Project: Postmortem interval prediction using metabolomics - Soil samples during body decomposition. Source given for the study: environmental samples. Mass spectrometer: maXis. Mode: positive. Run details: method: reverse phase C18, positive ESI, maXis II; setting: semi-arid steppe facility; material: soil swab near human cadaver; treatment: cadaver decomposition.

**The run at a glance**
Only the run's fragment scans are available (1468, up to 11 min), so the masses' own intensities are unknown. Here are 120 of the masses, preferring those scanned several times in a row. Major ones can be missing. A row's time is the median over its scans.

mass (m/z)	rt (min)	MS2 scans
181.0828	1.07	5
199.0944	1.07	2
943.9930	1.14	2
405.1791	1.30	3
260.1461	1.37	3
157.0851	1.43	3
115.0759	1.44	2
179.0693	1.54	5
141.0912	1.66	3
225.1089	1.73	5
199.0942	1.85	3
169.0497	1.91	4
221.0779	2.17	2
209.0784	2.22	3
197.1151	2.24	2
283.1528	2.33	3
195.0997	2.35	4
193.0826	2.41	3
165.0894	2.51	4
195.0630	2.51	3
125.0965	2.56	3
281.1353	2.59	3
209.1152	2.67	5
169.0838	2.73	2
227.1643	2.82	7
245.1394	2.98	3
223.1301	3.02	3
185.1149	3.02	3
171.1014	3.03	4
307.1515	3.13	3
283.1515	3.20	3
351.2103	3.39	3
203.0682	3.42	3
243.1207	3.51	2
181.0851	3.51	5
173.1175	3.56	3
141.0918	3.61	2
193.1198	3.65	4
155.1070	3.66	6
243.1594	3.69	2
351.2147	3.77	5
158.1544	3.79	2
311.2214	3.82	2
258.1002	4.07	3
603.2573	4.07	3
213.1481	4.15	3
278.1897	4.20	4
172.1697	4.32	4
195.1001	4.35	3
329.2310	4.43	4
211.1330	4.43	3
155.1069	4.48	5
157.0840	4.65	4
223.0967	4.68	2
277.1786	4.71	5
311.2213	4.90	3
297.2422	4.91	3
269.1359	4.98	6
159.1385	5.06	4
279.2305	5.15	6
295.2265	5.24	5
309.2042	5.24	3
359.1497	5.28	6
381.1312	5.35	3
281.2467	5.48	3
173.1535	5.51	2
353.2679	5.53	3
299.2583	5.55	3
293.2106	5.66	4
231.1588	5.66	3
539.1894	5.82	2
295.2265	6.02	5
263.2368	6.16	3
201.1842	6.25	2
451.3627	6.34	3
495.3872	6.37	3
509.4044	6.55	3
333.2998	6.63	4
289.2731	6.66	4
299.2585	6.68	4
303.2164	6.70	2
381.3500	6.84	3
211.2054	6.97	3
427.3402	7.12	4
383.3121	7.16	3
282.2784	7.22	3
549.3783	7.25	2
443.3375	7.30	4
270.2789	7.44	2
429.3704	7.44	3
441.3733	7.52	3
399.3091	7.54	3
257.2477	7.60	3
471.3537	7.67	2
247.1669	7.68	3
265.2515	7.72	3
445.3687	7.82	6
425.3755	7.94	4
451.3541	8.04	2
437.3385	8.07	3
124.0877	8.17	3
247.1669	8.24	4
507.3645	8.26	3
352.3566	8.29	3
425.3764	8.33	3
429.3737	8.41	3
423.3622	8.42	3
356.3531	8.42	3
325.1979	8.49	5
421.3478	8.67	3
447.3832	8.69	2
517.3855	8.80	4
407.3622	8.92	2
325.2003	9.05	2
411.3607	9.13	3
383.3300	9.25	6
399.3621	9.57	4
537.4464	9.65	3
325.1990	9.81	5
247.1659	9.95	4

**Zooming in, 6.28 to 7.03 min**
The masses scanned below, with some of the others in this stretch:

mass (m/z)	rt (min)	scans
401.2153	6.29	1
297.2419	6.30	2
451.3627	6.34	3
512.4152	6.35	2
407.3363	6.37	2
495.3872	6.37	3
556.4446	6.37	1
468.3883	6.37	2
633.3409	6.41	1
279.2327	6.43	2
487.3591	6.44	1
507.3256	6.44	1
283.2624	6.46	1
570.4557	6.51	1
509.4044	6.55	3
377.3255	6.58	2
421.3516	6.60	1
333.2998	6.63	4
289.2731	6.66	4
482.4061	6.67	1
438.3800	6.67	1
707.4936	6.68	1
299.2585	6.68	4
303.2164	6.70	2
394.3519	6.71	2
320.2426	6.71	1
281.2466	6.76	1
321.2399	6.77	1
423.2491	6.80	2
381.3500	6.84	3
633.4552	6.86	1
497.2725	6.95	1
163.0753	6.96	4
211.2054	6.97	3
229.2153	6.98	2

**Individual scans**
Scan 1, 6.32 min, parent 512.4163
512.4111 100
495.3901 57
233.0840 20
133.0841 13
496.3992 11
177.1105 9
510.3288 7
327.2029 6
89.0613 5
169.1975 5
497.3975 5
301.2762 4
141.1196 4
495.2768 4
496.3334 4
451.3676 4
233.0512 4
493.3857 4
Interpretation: Ion formula probably C26H58NO8+. Another ion of the same compound would help confirm this. (p = 0.66).
Fragment ions:
512.4111: C26H58NO8+ precursor
495.3901: C26H55O8+ loss of NH3
451.3676: C24H51O7+ loss of C2H7NO
327.2029: C14H31O8+
177.1105: C8H17O4+
133.0841: C6H13O3+
89.0613: C4H9O2+

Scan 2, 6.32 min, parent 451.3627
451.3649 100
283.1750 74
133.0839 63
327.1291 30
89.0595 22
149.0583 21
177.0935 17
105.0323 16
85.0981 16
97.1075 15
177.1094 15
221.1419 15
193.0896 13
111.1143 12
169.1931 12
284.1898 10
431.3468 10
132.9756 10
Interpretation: Composition C24H51O7+; not identified further.

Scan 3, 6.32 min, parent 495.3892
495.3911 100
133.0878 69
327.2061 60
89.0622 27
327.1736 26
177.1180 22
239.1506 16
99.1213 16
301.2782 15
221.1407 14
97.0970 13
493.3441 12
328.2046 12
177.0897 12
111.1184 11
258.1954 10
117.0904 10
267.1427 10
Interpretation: Ion formula probably C26H55O8+. This scan alone may not settle the call.

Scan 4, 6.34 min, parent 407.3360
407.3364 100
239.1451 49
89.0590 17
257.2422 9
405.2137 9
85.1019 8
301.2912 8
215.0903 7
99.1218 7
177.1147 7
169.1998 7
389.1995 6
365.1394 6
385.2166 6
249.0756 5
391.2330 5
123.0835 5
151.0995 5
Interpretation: C22H47O6+; most likely C22H46O6 as [M+H]+. No structure assigned.

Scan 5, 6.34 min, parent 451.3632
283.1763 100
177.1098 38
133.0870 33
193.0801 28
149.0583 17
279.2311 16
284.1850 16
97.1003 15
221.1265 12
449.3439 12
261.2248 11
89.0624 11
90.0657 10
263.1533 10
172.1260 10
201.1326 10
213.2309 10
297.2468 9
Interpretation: C24H51O7+; most likely C24H50O7 as [M+H]+. No structure assigned. (p = 0.81).
Chance of each structure for C24H50O7 [M+H]+:
Hexaethylene glycol monododecyl ether, CCCCCCCCCCCCOCCOCCOCCOCCOCCOCCO (0.33)
CCCCCCCCOCCOCCOCCOCCOCCOCCCCCCO (0.07)
CCCCCCOCCOCCOCCOCCOCCOCCOCCCCCC (0.06)
CCCCCCCCCCCCC(O)COCCOCCOCCOCCOCCO (0.04)
CCCCCCCCOCCOCCOCCOCCOCCOCCOCCCC (0.04)
not listed (0.46)
Fragment ions:
283.1763: C12H27O7+
149.0583: C9H9O2+
97.1003: C7H13+

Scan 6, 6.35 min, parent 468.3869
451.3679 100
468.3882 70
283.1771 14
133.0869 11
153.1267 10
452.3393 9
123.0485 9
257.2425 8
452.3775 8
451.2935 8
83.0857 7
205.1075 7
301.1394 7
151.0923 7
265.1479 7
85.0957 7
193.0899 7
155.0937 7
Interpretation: Comes out with scan 5, and the two masses fit one molecule, C24H50O7, as [M+H]+ there and [M+NH4]+ here. So this ion is probably C24H54NO7+.
Fragment ions:
468.3882: C24H54NO7+ precursor
451.3679: C24H51O7+ loss of NH3
283.1771: C12H27O7+
205.1075: C9H17O5+
153.1267: C10H17O+
83.0857: C6H11+

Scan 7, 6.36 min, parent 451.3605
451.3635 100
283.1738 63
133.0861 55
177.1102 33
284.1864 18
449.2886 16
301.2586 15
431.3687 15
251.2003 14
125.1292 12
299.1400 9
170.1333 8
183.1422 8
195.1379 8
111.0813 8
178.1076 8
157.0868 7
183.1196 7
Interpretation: C24H51O7+; most likely C24H50O7 as [M+H]+. No structure assigned. (p = 0.79).
Chance of each structure for C24H50O7 [M+H]+:
Hexaethylene glycol monododecyl ether, CCCCCCCCCCCCOCCOCCOCCOCCOCCOCCO (0.38)
CCCCCCCCOCCOCCOCCOCCOCCOCCCCCCO (0.06)
CCCCCCCC(CCCC)OCCOCCOCCOCCOCCOCCO (0.04)
CCCCCCCCOCCOCCOCCOCCOCCOCCOCCCC (0.03)
CCCCCCCCCCCCC(O)COCCOCCOCCOCCOCCO (0.03)
not listed (0.46)
Fragment ions:
451.3635: C24H51O7+ precursor
283.1738: C12H27O7+
195.1379: C12H19O2+
157.0868: C8H13O3+
111.0813: C7H11O+

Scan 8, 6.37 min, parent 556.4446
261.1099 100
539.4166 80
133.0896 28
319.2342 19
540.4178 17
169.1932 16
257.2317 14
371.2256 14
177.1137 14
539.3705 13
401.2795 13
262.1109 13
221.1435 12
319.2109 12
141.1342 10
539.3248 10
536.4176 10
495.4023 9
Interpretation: Neutral losses: NH3 to 539.4166. Ranked ion formulas (unconfirmed): C34H58N3O3+, score 0.64. Assuming C34H58N3O3+: peaks explained: 539.4166 C34H55N2O3+, 401.2795 C24H37N2O3+, 319.2342 C19H31N2O2+, 169.1932 C12H25+.

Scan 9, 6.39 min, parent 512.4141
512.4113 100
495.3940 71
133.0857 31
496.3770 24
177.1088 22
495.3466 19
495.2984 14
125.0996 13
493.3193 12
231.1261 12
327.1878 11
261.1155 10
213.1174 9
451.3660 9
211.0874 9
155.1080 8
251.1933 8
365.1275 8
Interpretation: Ion formula probably C26H58NO8+. Another ion of the same compound would help confirm this.

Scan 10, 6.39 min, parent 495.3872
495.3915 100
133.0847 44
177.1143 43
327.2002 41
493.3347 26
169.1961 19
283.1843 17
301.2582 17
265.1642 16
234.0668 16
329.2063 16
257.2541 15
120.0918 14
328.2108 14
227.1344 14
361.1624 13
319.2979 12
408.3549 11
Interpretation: Ion formula probably C26H55O8+.

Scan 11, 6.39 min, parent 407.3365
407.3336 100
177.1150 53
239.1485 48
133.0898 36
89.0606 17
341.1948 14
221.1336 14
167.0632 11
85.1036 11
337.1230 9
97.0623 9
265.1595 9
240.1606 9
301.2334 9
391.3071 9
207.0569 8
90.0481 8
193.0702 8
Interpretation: Ion formula probably C22H47O6+.

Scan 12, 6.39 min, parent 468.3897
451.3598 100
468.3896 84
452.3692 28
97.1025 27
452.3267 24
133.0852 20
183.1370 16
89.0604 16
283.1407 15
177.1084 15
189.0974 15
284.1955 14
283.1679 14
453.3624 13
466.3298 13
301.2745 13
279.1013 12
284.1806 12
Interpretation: Elutes with scan 5, and together they fit one molecule, C24H50O7, as [M+H]+ there and [M+NH4]+ here. The ion is then C24H54NO7+.
Fragment ions:
468.3896: C24H54NO7+ precursor
451.3598: C24H51O7+ loss of NH3
183.1370: C11H19O2+
97.1025: C7H13+

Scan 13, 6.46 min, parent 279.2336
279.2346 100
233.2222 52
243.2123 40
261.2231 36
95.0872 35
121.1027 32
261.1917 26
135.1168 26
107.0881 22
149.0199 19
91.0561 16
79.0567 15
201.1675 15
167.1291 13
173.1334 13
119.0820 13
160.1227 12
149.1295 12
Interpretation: Ion formula probably C18H31O2+.

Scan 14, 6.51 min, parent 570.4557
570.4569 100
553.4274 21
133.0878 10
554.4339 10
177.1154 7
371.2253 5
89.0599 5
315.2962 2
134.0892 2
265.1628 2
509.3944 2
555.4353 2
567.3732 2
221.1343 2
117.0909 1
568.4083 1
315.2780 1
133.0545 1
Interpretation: Composition C29H64NO9+; not identified further. (p = 0.97).
Fragment ions:
570.4569: C29H64NO9+ precursor
553.4274: C29H61O9+ loss of NH3
371.2253: C16H35O9+
265.1628: C12H25O6+
221.1343: C17H17+
117.0909: C6H13O2+
89.0599: C4H9O2+

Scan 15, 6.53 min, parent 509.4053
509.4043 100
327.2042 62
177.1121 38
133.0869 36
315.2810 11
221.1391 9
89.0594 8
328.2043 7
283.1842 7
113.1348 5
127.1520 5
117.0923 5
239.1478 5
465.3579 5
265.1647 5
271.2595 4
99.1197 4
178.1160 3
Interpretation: C27H57O8+; most likely C27H56O8 as [M+H]+. No structure assigned. (p = 0.84).
Chance of each structure for C27H56O8 [M+H]+:
CCCCCCCCCCCCCOCCOCCOCCOCCOCCOCCOCCO (0.27)
CC(C)CCCCCCCCCCOCCOCCOCCOCCOCCOCCOCCO (0.11)
not listed (0.62)
Fragment ions:
509.4043: C27H57O8+ precursor
327.2042: C14H31O8+
265.1647: C12H25O6+
239.1478: C10H23O6+
117.0923: C6H13O2+

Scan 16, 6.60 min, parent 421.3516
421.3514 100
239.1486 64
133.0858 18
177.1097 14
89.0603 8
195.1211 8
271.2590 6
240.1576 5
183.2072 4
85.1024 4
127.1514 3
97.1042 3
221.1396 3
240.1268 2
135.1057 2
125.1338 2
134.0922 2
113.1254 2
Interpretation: C23H49O6+; most likely C23H48O6 as [M+H]+. No structure assigned. (p = 0.93).
Chance of each structure for C23H48O6 [M+H]+:
2-[2-[2-[2-(2-tridecoxyethoxy)ethoxy]ethoxy]ethoxy]ethanol, CCCCCCCCCCCCCOCCOCCOCCOCCOCCO (0.46)
CC(C)CC(C)CC(C)CC(C)COCCOCCOCCOCCOCCO (0.04)
CC(C)CC(C)CCCC(C)CCOCCOCCOCCOCCOCCO (0.03)
not listed (0.47)
Fragment ions:
421.3514: C23H49O6+ precursor
239.1486: C10H23O6+
195.1211: C8H19O5+
85.1024: C6H13+

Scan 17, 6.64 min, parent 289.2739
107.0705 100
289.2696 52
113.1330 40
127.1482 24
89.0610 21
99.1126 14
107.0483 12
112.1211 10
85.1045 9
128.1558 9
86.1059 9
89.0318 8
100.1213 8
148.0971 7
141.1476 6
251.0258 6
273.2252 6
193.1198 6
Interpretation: Small ions: 127.1482 C9H19+, 113.1330 C8H17+, 89.0610 C4H9O2+. Ranked ion formulas (unconfirmed): C17H37O3+, score 0.29.

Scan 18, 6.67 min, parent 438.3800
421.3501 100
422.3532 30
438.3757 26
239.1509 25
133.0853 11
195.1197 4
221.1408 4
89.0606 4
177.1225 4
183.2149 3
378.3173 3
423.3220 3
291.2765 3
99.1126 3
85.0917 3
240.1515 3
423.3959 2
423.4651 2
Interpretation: Elutes with scan 16, and together they fit one molecule, C23H48O6, as [M+H]+ there and [M+NH4]+ here. That would make the ion C23H52NO6+.
Chance of each structure for C23H48O6 [M+NH4]+:
2-[2-[2-[2-(2-tridecoxyethoxy)ethoxy]ethoxy]ethoxy]ethanol, CCCCCCCCCCCCCOCCOCCOCCOCCOCCO (0.37)
CCCCCCCCCCC(C)COCCOCCOCCOCCOCCO (in silico) (0.03)
not listed (0.60)
Fragment ions:
438.3757: C23H52NO6+ precursor
421.3501: C23H49O6+ loss of NH3
239.1509: C10H23O6+

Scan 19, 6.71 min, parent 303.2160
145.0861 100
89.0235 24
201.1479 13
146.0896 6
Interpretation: [M+H]+ of C16H30O5, probably dibutyl 2-butoxybutanedioate, CCCCOC(=O)CC(OCCCC)C(=O)OCCCC. (p = 0.72).
Chance of each structure for C16H30O5 [M+H]+:
dibutyl 2-butoxybutanedioate, CCCCOC(=O)CC(OCCCC)C(=O)OCCCC (0.72)
bis(2-methylpropyl) 2-(2-methylpropoxy)butanedioate, CC(C)COC(=O)CC(OCC(C)C)C(=O)OCC(C)C (0.03)
not listed (0.25)
Fragment ions:
201.1479: C11H21O3+
145.0861: C7H13O3+
89.0235: C3H5O3+

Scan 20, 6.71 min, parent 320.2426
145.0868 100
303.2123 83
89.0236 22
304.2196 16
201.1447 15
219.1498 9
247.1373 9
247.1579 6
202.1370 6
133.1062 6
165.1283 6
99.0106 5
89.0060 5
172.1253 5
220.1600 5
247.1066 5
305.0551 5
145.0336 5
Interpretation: Comes out with scan 19, and the two masses fit one molecule, C16H30O5, as [M+H]+ there and [M+NH4]+ here. That would make the ion C16H34NO5+.
Fragment ions:
165.1283: C11H17O+
145.0868: C7H13O3+
89.0236: C3H5O3+

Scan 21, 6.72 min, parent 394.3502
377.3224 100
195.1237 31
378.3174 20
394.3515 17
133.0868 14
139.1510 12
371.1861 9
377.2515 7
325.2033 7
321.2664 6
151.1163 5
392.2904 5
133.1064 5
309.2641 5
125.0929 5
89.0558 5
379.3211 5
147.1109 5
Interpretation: Composition C21H48NO5+; not identified further. (p = 0.97). Class: Organooxygen compounds. This scan alone may not settle the call.
Fragment ions:
394.3515: C21H48NO5+ precursor
378.3174: C20H44NO5+ loss of CH4
377.3224: C21H45O5+ loss of NH3
321.2664: C17H37O5+ loss of C4H11N
195.1237: C8H19O5+

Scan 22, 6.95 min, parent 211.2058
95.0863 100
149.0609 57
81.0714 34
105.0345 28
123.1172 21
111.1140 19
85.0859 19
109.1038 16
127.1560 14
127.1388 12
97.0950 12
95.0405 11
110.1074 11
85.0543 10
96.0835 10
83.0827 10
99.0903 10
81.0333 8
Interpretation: Composition C14H27O+; not identified further. This scan alone may not settle the call.

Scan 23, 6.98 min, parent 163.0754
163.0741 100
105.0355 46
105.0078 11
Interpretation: Ion formula probably C10H11O2+. This scan alone may not settle the call.

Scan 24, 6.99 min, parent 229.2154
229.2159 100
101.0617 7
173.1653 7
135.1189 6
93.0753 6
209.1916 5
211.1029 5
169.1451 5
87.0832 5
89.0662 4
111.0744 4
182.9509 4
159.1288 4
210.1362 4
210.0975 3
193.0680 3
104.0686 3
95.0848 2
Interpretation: Composition C14H29O2+; not identified further. This scan alone may not settle the call.

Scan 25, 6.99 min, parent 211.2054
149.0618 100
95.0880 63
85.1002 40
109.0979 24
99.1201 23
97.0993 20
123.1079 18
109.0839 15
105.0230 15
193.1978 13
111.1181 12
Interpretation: Composition C14H27O+; not identified further. This scan alone may not settle the call. Much of the strong signal is not assigned to this ion.

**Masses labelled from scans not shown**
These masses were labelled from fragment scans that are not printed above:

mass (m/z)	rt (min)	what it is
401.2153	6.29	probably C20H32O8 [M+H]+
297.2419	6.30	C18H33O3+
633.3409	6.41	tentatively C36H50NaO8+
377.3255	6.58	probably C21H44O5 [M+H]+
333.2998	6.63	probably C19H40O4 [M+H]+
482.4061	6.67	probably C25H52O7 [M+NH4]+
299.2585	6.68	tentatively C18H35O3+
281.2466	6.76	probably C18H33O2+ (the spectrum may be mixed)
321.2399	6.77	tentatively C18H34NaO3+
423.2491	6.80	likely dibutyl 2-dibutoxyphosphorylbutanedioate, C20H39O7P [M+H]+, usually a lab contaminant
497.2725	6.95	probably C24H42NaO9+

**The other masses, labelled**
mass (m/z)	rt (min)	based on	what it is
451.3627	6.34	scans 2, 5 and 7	probably C24H50O7 [M+H]+
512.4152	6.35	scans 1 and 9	tentatively C26H58NO8+
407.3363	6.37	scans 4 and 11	probably C22H46O6 [M+H]+
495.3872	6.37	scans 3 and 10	tentatively C26H55O8+
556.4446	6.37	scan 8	unknown
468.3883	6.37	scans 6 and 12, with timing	probably [M+NH4]+ of the molecule that gives 451.3627 (C24H50O7)
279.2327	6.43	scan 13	tentatively C18H31O2+
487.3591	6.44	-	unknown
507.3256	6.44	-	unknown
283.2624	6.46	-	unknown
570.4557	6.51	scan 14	C29H64NO9+
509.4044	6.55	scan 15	probably C27H56O8 [M+H]+
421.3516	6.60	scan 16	probably C23H48O6 [M+H]+
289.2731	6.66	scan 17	unknown
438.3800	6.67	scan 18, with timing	probably [M+NH4]+ of the molecule that gives 421.3516 (C23H48O6)
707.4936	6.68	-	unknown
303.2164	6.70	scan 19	likely dibutyl 2-butoxybutanedioate, C16H30O5 [M+H]+, usually a lab contaminant
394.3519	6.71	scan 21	probably C21H48NO5+
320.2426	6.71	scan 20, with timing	probably [M+NH4]+ of the molecule that gives 303.2164 (likely dibutyl 2-butoxybutanedioate), usually a lab contaminant
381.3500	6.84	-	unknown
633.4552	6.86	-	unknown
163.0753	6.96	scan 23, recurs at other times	tentatively C10H11O2+ (perhaps background, or a peak's tail)
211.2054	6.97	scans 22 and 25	probably C14H27O+
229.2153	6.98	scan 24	probably C14H29O2+

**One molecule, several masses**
- At 6.34 min, 2 masses probably come from one molecule, C24H50O7: 451.3627 [M+H]+ and 468.3883 [M+NH4]+.
- At 6.60 min, 2 masses probably come from one molecule, C23H48O6: 421.3516 [M+H]+ and 438.3800 [M+NH4]+.
- At 6.70 min, 2 masses probably come from one molecule, likely dibutyl 2-butoxybutanedioate (C16H30O5), usually a lab contaminant: 303.2164 [M+H]+ and 320.2426 [M+NH4]+.